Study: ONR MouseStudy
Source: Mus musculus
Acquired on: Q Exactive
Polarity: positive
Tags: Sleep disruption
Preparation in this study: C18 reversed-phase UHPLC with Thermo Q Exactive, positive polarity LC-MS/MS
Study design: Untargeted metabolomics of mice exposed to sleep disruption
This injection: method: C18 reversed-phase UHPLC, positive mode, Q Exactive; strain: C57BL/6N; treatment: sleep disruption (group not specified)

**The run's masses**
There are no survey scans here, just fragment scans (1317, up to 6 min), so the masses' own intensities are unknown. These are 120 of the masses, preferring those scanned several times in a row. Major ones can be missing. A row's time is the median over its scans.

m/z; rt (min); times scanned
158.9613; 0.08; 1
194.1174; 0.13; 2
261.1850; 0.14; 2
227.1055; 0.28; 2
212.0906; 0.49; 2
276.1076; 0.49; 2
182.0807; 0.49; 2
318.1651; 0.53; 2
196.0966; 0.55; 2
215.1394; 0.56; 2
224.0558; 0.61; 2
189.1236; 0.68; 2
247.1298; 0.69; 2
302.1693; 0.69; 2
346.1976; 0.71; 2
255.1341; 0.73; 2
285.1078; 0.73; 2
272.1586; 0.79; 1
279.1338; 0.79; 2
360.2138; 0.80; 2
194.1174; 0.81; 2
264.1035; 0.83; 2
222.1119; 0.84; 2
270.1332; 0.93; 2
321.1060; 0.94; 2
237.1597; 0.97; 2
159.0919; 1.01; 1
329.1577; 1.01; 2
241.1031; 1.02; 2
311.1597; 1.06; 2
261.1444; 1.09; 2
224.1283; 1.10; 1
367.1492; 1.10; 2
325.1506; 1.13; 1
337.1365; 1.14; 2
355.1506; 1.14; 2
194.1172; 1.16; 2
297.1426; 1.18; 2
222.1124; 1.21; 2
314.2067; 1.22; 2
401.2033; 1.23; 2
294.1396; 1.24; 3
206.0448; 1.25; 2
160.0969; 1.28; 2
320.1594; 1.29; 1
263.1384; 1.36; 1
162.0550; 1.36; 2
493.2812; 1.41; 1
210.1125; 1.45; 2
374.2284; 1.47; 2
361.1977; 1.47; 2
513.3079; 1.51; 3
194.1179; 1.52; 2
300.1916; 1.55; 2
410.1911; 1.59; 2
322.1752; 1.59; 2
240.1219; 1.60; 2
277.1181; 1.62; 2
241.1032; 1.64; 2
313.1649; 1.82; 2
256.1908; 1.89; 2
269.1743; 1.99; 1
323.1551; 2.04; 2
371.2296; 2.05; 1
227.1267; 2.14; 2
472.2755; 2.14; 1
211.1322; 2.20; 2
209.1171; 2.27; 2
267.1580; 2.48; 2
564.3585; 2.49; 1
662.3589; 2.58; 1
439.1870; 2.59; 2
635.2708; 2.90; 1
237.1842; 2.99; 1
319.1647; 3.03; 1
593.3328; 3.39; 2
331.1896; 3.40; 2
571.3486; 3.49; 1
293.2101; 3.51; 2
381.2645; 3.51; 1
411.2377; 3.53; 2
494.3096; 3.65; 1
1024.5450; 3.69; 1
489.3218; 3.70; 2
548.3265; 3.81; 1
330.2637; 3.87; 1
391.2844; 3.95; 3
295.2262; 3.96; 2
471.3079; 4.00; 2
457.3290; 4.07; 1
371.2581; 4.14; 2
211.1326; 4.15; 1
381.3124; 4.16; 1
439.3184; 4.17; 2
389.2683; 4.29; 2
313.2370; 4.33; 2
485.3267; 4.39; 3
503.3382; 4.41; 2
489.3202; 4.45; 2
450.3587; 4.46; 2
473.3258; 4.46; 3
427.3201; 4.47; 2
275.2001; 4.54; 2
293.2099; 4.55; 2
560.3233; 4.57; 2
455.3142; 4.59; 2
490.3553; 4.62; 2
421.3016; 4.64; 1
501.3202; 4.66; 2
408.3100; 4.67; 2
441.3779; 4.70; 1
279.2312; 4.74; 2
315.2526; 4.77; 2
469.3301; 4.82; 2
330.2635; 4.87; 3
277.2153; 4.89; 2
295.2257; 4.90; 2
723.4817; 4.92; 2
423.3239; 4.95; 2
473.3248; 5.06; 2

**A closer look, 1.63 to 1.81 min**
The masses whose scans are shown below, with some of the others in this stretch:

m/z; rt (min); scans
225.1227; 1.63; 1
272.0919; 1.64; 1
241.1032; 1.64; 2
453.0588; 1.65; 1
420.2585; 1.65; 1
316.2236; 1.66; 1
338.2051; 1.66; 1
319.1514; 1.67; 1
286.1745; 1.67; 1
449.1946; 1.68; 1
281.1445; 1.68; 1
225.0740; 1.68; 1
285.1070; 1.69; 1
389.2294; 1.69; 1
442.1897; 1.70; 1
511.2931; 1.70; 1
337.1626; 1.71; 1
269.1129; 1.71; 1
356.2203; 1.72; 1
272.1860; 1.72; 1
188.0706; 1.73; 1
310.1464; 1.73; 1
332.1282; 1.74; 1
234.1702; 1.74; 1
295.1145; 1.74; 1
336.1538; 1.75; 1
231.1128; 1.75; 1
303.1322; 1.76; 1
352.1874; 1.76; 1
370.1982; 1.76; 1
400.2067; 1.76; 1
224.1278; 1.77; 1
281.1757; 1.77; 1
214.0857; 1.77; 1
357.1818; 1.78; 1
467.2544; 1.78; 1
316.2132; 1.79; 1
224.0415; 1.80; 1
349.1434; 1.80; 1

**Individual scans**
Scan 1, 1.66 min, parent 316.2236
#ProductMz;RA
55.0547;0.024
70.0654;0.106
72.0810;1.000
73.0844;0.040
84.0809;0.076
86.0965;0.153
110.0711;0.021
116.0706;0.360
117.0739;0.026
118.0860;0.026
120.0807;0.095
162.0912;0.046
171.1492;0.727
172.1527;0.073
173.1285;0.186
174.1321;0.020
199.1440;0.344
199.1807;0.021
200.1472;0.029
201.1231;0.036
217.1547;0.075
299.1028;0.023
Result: [M+H]+ of C15H29N3O4; probably CC(C)C(N)C(=O)NC(C(=O)NC(C(=O)O)C(C)C)C(C)C or a near isomer. Confidence 0.70.
Peak formulas, by exact mass:
217.1547: C10H21N2O3+ (C5H9NO lost)
199.1440: C10H19N2O2+
173.1285: C8H17N2O2+
171.1492: C9H19N2O+
162.0912: C10H12NO+
120.0807: C8H10N+
116.0706: C5H10NO2+
86.0965: C5H12N+
84.0809: C5H10N+
72.0810: C4H10N+
70.0654: C4H8N+

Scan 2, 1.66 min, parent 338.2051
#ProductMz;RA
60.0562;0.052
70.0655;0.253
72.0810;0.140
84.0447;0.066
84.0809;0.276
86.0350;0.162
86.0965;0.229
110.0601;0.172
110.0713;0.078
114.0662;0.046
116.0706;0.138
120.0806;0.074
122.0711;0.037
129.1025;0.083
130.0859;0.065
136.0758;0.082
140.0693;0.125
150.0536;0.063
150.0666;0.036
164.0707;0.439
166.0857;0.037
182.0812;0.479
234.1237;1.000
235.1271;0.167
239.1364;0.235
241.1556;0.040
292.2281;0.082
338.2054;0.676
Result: Appears at about the same time as scan 1, and together they fit one molecule, C15H29N3O4, as [M+H]+ there and [M+Na]+ here. So this ion is probably C15H29N3NaO4+.
Peak formulas, by exact mass:
338.2054: C15H29N3NaO4+ (precursor)
239.1364: C10H20N2NaO3+ (C5H9NO lost)
182.0812: C9H12NO3+
164.0707: C9H10NO2+
136.0758: C8H10NO+
130.0859: C6H12NO2+
129.1025: C6H13N2O+
120.0806: C8H10N+
116.0706: C5H10NO2+
114.0662: C4H8N3O+
110.0713: C5H8N3+
110.0601: C6H8NO+
86.0965: C5H12N+
84.0809: C5H10N+
84.0447: C4H6NO+
72.0810: C4H10N+
70.0655: C4H8N+
Structure candidates for C15H29N3O4 [M+Na]+, most likely first:
CC(C)C(N)C(=O)NC(C(=O)NC(C(=O)O)C(C)C)C(C)C 23%
none of these 77%

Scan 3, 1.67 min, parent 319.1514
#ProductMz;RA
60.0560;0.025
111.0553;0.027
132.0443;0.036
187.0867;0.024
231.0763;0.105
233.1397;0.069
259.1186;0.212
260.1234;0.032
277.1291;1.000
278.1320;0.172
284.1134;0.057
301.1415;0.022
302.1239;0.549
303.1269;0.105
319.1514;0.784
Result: Ion formula probably C14H19N6O3+. Confidence 0.77.
Peak formulas, by exact mass:
319.1514: C14H19N6O3+ (precursor)
302.1239: C14H16N5O3+ (NH3 lost)
284.1134: C14H14N5O2+ (H2O + NH3 lost)
277.1291: C13H17N4O3+ (CH2N2 lost)
259.1186: C13H15N4O2+ (CH4N2O lost)
233.1397: C12H17N4O+ (C2H2N2O2 lost)
231.0763: C12H11N2O3+ (C2H8N4 lost)

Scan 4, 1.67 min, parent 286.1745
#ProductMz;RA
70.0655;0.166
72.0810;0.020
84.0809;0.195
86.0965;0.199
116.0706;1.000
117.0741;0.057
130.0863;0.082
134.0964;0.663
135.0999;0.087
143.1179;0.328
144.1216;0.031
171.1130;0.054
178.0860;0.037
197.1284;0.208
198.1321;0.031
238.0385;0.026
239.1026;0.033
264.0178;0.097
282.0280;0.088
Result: C13H24N3O4+; most likely C13H23N3O4 as [M+H]+. No structure assigned. Confidence 1.00.
Peak formulas, by exact mass:
197.1284: C10H17N2O2+ (C3H7NO2 lost)
171.1130: C8H15N2O2+
143.1179: C7H15N2O+
134.0964: C9H12N+
130.0863: C6H12NO2+
116.0706: C5H10NO2+
86.0965: C5H12N+
84.0809: C5H10N+
70.0655: C4H8N+
Structure candidates for C13H23N3O4 [M+H]+, most likely first:
Gly-Ile-Pro, CCC(C)C(NC(=O)CN)C(=O)N1CCCC1C(=O)O 24%
none of these 76%

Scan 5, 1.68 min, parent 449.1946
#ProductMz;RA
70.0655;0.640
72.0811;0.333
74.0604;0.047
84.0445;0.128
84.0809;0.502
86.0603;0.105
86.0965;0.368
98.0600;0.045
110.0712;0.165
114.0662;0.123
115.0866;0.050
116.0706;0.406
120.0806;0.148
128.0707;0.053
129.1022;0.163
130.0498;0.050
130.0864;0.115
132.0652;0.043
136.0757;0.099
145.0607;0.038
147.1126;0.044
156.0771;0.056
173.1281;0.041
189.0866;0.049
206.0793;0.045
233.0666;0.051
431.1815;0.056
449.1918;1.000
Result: Small ions: 147.1126 C6H15N2O2+, 145.0607 C5H9N2O3+, 132.0652 C5H10NO3+, 130.0864 C6H12NO2+, 130.0498 C5H8NO3+, 128.0707 C6H10NO2+, 120.0806 C8H10N+, 116.0706 C5H10NO2+, 115.0866 C5H11N2O+, 110.0712 C5H8N3+, 86.0965 C5H12N+, 86.0603 C4H8NO+, 84.0809 C5H10N+, 84.0445 C4H6NO+, 74.0604 C3H8NO+, 72.0811 C4H10N+, 70.0655 C4H8N+.

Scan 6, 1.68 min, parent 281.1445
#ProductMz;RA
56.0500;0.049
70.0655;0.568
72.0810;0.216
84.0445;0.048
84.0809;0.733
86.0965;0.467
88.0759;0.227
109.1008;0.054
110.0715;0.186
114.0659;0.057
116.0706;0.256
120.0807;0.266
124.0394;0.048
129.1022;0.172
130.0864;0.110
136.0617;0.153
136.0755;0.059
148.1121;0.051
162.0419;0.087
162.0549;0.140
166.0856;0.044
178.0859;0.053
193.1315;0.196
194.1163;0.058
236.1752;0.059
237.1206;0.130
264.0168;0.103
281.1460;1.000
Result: Small ions: 148.1121 C10H14N+, 120.0807 C8H10N+, 116.0706 C5H10NO2+, 114.0659 C4H8N3O+, 88.0759 C4H10NO+, 86.0965 C5H12N+, 84.0809 C5H10N+, 84.0445 C4H6NO+, 72.0810 C4H10N+, 70.0655 C4H8N+, 56.0500 C3H6N+.

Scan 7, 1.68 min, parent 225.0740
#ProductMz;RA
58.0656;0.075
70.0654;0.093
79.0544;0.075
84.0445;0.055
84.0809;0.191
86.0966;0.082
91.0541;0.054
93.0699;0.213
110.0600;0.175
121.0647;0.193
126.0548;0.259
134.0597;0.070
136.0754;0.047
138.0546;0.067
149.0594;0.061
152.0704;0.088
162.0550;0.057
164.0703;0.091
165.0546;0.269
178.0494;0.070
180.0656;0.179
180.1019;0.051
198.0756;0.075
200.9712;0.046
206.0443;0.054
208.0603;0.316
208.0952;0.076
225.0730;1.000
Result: Small ions: 93.0699 C7H9+, 91.0541 C7H7+, 84.0445 C4H6NO+, 79.0544 C6H7+, 70.0654 C4H8N+, 58.0656 C3H8N+.

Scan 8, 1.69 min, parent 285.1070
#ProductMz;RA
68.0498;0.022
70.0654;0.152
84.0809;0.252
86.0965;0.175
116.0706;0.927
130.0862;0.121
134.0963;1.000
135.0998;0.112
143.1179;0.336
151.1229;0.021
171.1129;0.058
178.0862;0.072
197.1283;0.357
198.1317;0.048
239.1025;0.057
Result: Tentative formulas, best first: C12H17N2O6+ 0.67. The first would be C12H16N2O6 as [M+H]+. Assuming C12H17N2O6+: fragments: 239.1025 C11H15N2O4+, 197.1283 C10H17N2O2+, 178.0862 C10H12NO2+, 171.1129 C8H15N2O2+, 134.0963 C9H12N+, 130.0862 C6H12NO2+, 116.0706 C5H10NO2+, 86.0965 C5H12N+, 84.0809 C5H10N+, 70.0654 C4H8N+.

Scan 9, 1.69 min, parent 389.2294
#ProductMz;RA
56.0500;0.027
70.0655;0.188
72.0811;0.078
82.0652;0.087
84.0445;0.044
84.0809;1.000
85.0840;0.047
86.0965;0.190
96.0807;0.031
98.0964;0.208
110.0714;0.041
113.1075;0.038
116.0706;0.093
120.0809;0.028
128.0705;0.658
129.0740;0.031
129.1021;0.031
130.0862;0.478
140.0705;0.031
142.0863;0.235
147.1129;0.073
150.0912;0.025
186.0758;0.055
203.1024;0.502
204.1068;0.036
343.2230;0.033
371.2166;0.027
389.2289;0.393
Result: C18H33N2O7+; most likely C18H32N2O7 as [M+H]+. No structure assigned. Confidence 0.95.
Peak formulas, by exact mass:
389.2289: C18H33N2O7+ (precursor)
203.1024: C8H15N2O4+
186.0758: C8H12NO4+
147.1129: C6H15N2O2+
142.0863: C7H12NO2+
130.0862: C6H12NO2+
128.0705: C6H10NO2+
116.0706: C5H10NO2+
98.0964: C6H12N+
86.0965: C5H12N+
84.0809: C5H10N+
84.0445: C4H6NO+
82.0652: C5H8N+
72.0811: C4H10N+
70.0655: C4H8N+

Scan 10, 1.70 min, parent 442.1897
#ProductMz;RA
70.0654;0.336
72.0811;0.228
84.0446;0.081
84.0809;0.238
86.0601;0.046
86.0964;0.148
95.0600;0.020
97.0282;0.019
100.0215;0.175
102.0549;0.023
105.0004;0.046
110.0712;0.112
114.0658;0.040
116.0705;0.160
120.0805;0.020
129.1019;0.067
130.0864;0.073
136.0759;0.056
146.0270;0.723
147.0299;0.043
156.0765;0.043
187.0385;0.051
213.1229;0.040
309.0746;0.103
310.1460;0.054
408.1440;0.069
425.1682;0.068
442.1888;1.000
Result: Small ions: 156.0765 C6H10N3O2+, 136.0759 C8H10NO+, 130.0864 C6H12NO2+, 116.0705 C5H10NO2+, 114.0658 C4H8N3O+, 110.0712 C5H8N3+, 86.0964 C5H12N+, 86.0601 C4H8NO+, 84.0809 C5H10N+, 84.0446 C4H6NO+, 72.0811 C4H10N+, 70.0654 C4H8N+. Tentative formulas, best first: C22H28N5O3S+ 0.13.

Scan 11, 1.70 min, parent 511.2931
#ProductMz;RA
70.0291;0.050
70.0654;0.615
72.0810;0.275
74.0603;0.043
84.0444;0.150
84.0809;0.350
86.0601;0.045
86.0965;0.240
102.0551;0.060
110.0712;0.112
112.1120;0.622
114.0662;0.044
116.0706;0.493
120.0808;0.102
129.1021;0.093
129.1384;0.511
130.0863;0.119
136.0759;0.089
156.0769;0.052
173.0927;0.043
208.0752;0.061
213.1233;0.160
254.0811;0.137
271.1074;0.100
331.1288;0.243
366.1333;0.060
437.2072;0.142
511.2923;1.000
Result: Ion formula probably C28H39N4O5+. Confidence 0.66.
Peak formulas, by exact mass:
511.2923: C28H39N4O5+ (precursor)
437.2072: C25H29N2O5+ (C3H10N2 lost)
366.1333: C21H20NO5+
331.1288: C17H19N2O5+
271.1074: C15H15N2O3+
254.0811: C15H12NO3+
213.1233: C10H17N2O3+
208.0752: C14H10NO+
173.0927: C7H13N2O3+
156.0769: C6H10N3O2+
136.0759: C8H10NO+
130.0863: C6H12NO2+
129.1384: C7H17N2+
129.1021: C6H13N2O+
120.0808: C8H10N+
116.0706: C5H10NO2+
114.0662: C4H8N3O+
112.1120: C7H14N+
110.0712: C5H8N3+
102.0551: C4H8NO2+
86.0965: C5H12N+
86.0601: C4H8NO+
84.0809: C5H10N+
84.0444: C4H6NO+
74.0603: C3H8NO+
72.0810: C4H10N+
70.0654: C4H8N+
70.0291: C3H4NO+

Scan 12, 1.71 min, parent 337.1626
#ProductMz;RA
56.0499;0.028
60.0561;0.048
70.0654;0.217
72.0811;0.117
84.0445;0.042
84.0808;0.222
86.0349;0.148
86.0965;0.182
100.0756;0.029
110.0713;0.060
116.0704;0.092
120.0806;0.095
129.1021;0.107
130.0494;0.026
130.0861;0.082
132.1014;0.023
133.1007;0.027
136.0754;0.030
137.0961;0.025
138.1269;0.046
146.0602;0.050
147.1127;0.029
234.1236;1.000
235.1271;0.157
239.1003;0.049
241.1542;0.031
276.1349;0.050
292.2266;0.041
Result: Reads as metal adduct ion. Confidence 0.54.

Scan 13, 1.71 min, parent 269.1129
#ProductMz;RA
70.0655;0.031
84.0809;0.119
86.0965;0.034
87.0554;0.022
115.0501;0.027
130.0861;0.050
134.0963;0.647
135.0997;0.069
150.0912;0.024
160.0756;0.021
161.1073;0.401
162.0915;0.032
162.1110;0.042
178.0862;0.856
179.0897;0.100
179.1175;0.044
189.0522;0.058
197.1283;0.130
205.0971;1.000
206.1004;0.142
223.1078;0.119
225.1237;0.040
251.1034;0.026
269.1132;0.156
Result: C12H17N2O5+; most likely C12H16N2O5 as [M+H]+. No structure assigned. Confidence 0.99.
Peak formulas, by exact mass:
269.1132: C12H17N2O5+ (precursor)
223.1078: C11H15N2O3+ (CH2O2 lost)
205.0971: C11H13N2O2+ (CH2O2 + H2O lost)
197.1283: C10H17N2O2+ (C2O3 lost)
179.1175: C10H15N2O+ (C2H2O4 lost)
178.0862: C10H12NO2+ (C2H5NO3 lost)
161.1073: C10H13N2+
134.0963: C9H12N+
130.0861: C6H12NO2+
84.0809: C5H10N+
Structure candidates for C12H16N2O5 [M+H]+, most likely first:
NC(CCCCn1c(C=O)ccc1C(=O)O)C(=O)O (in silico) 18%
none of these 82%

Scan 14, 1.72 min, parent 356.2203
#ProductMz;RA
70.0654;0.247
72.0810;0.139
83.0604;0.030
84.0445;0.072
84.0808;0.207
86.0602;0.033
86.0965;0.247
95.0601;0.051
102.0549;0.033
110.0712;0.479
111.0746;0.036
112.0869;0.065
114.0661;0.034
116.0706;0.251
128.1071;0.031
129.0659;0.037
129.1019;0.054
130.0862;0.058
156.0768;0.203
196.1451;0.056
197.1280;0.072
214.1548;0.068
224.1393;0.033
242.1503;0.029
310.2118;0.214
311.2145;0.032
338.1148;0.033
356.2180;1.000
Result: Small ions: 129.0659 C5H9N2O2+, 128.1071 C7H14NO+, 116.0706 C5H10NO2+, 114.0661 C4H8N3O+, 112.0869 C5H10N3+, 110.0712 C5H8N3+, 102.0549 C4H8NO2+, 95.0601 C5H7N2+, 86.0965 C5H12N+, 86.0602 C4H8NO+, 84.0808 C5H10N+, 84.0445 C4H6NO+, 83.0604 C4H7N2+, 72.0810 C4H10N+, 70.0654 C4H8N+.

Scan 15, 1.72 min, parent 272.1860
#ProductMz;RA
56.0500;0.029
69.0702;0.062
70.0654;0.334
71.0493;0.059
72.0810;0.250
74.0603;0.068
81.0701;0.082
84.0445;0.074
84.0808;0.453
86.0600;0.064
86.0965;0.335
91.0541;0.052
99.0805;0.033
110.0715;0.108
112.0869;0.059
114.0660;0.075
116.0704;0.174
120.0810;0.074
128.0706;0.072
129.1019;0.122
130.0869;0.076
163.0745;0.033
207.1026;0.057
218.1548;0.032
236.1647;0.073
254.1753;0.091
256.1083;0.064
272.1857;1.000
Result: The ion is C14H26NO4+. Confidence 0.99.
Peak formulas, by exact mass:
272.1857: C14H26NO4+ (precursor)
254.1753: C14H24NO3+ (H2O lost)
236.1647: C14H22NO2+ (2 H2O lost)
218.1548: C14H20NO+ (3 H2O lost)
130.0869: C6H12NO2+
128.0706: C6H10NO2+
120.0810: C8H10N+
116.0704: C5H10NO2+
99.0805: C6H11O+
91.0541: C7H7+
86.0965: C5H12N+
86.0600: C4H8NO+
84.0808: C5H10N+
84.0445: C4H6NO+
81.0701: C6H9+
74.0603: C3H8NO+
72.0810: C4H10N+
71.0493: C4H7O+
70.0654: C4H8N+
69.0702: C5H9+
56.0500: C3H6N+

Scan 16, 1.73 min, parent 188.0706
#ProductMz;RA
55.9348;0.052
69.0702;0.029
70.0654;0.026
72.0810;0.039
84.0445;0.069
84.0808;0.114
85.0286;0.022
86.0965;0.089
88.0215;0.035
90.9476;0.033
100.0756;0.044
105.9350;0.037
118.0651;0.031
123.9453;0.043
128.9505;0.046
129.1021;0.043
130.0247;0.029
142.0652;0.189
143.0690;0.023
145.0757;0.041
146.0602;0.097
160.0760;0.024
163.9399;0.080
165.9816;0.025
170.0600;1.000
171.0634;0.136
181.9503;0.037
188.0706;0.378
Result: The ion is C11H10NO2+. May be an in-source fragment. Confidence 1.00.
Peak formulas, by exact mass:
188.0706: C11H10NO2+ (precursor)
170.0600: C11H8NO+ (H2O lost)
146.0602: C9H8NO+ (C2H2O lost)
142.0652: C10H8N+ (CH2O2 lost)
84.0445: C4H6NO+

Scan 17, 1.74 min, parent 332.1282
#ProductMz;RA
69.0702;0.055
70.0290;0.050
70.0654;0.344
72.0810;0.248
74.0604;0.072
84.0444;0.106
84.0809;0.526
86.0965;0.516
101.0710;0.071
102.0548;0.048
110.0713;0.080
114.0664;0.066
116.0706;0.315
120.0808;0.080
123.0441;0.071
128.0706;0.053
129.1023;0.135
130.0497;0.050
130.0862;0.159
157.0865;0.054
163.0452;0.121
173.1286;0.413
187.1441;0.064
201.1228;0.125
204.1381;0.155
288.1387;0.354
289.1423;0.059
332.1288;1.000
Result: Mass differences fit CO2 to 288.1387. Small ions: 157.0865 C8H13O3+, 130.0497 C5H8NO3+, 129.1023 C6H13N2O+, 128.0706 C6H10NO2+, 123.0441 C7H7O2+, 120.0808 C8H10N+, 116.0706 C5H10NO2+, 102.0548 C4H8NO2+, 101.0710 C4H9N2O+, 86.0965 C5H12N+, 84.0809 C5H10N+, 84.0444 C4H6NO+, 74.0604 C3H8NO+, 72.0810 C4H10N+, 70.0654 C4H8N+, 70.0290 C3H4NO+, 69.0702 C5H9+.

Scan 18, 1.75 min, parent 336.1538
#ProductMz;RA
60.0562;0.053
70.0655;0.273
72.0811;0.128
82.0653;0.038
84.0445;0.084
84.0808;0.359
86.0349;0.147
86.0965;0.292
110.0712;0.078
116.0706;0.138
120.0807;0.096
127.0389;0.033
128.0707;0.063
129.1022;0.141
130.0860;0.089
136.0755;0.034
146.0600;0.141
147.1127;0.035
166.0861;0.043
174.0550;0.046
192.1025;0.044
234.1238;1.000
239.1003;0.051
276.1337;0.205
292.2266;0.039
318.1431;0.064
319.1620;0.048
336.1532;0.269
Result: C16H22N3O5+; most likely C16H21N3O5 as [M+H]+. No structure assigned. Confidence 0.78.
Peak formulas, by exact mass:
336.1532: C16H22N3O5+ (precursor)
318.1431: C16H20N3O4+ (H2O lost)
276.1337: C14H18N3O3+ (C2H4O2 lost)
234.1238: C12H16N3O2+
192.1025: C11H14NO2+
174.0550: C10H8NO2+
166.0861: C9H12NO2+
146.0600: C9H8NO+
130.0860: C6H12NO2+
129.1022: C6H13N2O+
128.0707: C6H10NO2+
120.0807: C8H10N+
116.0706: C5H10NO2+
110.0712: C5H8N3+
86.0965: C5H12N+
84.0808: C5H10N+
84.0445: C4H6NO+
72.0811: C4H10N+
70.0655: C4H8N+

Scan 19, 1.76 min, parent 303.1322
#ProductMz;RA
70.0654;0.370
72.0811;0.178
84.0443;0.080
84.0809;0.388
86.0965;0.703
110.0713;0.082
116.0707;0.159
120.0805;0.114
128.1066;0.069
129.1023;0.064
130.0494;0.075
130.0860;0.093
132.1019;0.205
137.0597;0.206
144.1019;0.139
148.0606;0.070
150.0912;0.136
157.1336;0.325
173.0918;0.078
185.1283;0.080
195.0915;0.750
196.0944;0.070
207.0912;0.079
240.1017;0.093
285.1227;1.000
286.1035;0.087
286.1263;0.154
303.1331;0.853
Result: Ion formula probably C16H19N2O4+. A better scan would help confirm this. Confidence 0.56.
Peak formulas, by exact mass:
303.1331: C16H19N2O4+ (precursor)
285.1227: C16H17N2O3+ (H2O lost)
240.1017: C15H14NO2+ (CH5NO2 lost)
207.0912: C14H11N2+
195.0915: C13H11N2+
173.0918: C7H13N2O3+
150.0912: C9H12NO+
148.0606: C5H10NO4+
144.1019: C7H14NO2+
137.0597: C8H9O2+
132.1019: C6H14NO2+
130.0860: C6H12NO2+
130.0494: C5H8NO3+
129.1023: C6H13N2O+
128.1066: C7H14NO+
120.0805: C8H10N+
116.0707: C5H10NO2+
86.0965: C5H12N+
84.0809: C5H10N+
84.0443: C4H6NO+
72.0811: C4H10N+
70.0654: C4H8N+

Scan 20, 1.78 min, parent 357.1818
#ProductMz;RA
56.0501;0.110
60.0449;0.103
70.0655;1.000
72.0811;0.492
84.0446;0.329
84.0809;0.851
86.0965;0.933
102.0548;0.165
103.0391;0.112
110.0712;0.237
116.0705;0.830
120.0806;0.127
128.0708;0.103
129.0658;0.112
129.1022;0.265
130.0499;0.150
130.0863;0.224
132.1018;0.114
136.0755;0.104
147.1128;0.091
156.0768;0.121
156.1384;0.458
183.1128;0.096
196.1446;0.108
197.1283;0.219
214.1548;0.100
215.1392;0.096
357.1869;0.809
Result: Small ions: 156.1384 C9H18NO+, 147.1128 C6H15N2O2+, 130.0863 C6H12NO2+, 130.0499 C5H8NO3+, 129.0658 C5H9N2O2+, 128.0708 C6H10NO2+, 120.0806 C8H10N+, 116.0705 C5H10NO2+, 110.0712 C5H8N3+, 103.0391 C4H7O3+, 102.0548 C4H8NO2+, 86.0965 C5H12N+, 84.0809 C5H10N+, 84.0446 C4H6NO+, 72.0811 C4H10N+, 70.0655 C4H8N+, 60.0449 C2H6NO+, 56.0501 C3H6N+. Tentative formulas, best first: C20H25N2O4+ 0.18.

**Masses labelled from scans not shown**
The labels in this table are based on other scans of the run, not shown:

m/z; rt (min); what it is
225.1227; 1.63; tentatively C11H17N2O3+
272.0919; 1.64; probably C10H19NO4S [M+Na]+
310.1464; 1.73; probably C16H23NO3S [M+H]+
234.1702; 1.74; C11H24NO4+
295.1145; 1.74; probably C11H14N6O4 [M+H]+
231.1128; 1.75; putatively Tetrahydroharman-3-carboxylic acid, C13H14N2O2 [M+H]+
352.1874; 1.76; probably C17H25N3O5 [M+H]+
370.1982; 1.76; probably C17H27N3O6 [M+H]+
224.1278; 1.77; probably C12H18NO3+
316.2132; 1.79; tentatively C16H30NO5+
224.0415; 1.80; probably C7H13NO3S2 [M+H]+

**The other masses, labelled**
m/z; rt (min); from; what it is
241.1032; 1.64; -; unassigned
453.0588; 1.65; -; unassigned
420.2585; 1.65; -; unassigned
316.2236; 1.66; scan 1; likely CC(C)C(N)C(=O)NC(C(=O)NC(C(=O)O)C(C)C)C(C)C or an isomer, C15H29N3O4 [M+H]+
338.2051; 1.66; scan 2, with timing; probably [M+Na]+ of the molecule that gives 316.2236 (likely CC(C)C(N)C(=O)NC(C(=O)NC(C(=O)O)C(C)C)C(C)C or an isomer)
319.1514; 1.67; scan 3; tentatively C14H19N6O3+
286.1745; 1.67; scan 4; probably C13H23N3O4 [M+H]+
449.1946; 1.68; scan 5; unassigned
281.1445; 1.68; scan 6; unassigned
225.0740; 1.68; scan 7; unassigned
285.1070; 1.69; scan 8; unassigned
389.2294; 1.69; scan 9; probably C18H32N2O7 [M+H]+
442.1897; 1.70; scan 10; unassigned
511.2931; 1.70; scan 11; tentatively C28H39N4O5+
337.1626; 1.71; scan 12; probably a metal adduct ion
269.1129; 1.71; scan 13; probably C12H16N2O5 [M+H]+
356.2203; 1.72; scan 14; unassigned
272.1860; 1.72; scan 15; C14H26NO4+
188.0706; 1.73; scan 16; C11H10NO2+
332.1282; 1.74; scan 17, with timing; probably [M+Na]+ of the molecule that gives 310.1464 (C16H23NO3S)
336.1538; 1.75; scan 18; probably C16H21N3O5 [M+H]+
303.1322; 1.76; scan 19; tentatively C16H19N2O4+
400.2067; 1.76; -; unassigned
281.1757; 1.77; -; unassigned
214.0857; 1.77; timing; probably [M+H-NH3]+ of the molecule that gives 231.1128 (putatively Tetrahydroharman-3-carboxylic acid)
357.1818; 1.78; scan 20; unassigned
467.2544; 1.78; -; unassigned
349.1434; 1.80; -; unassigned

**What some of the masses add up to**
- At 1.66 min, 2 masses probably come from one molecule, likely CC(C)C(N)C(=O)NC(C(=O)NC(C(=O)O)C(C)C)C(C)C or an isomer (C15H29N3O4): 316.2236 [M+H]+ and 338.2051 [M+Na]+.
- At 1.73 min, 2 masses probably come from one molecule, C16H23NO3S: 310.1464 [M+H]+ and 332.1282 [M+Na]+.
- At 1.75 min, 2 masses probably come from one molecule, putatively Tetrahydroharman-3-carboxylic acid (C13H14N2O2): 231.1128 [M+H]+ and 214.0857 [M+H-NH3]+.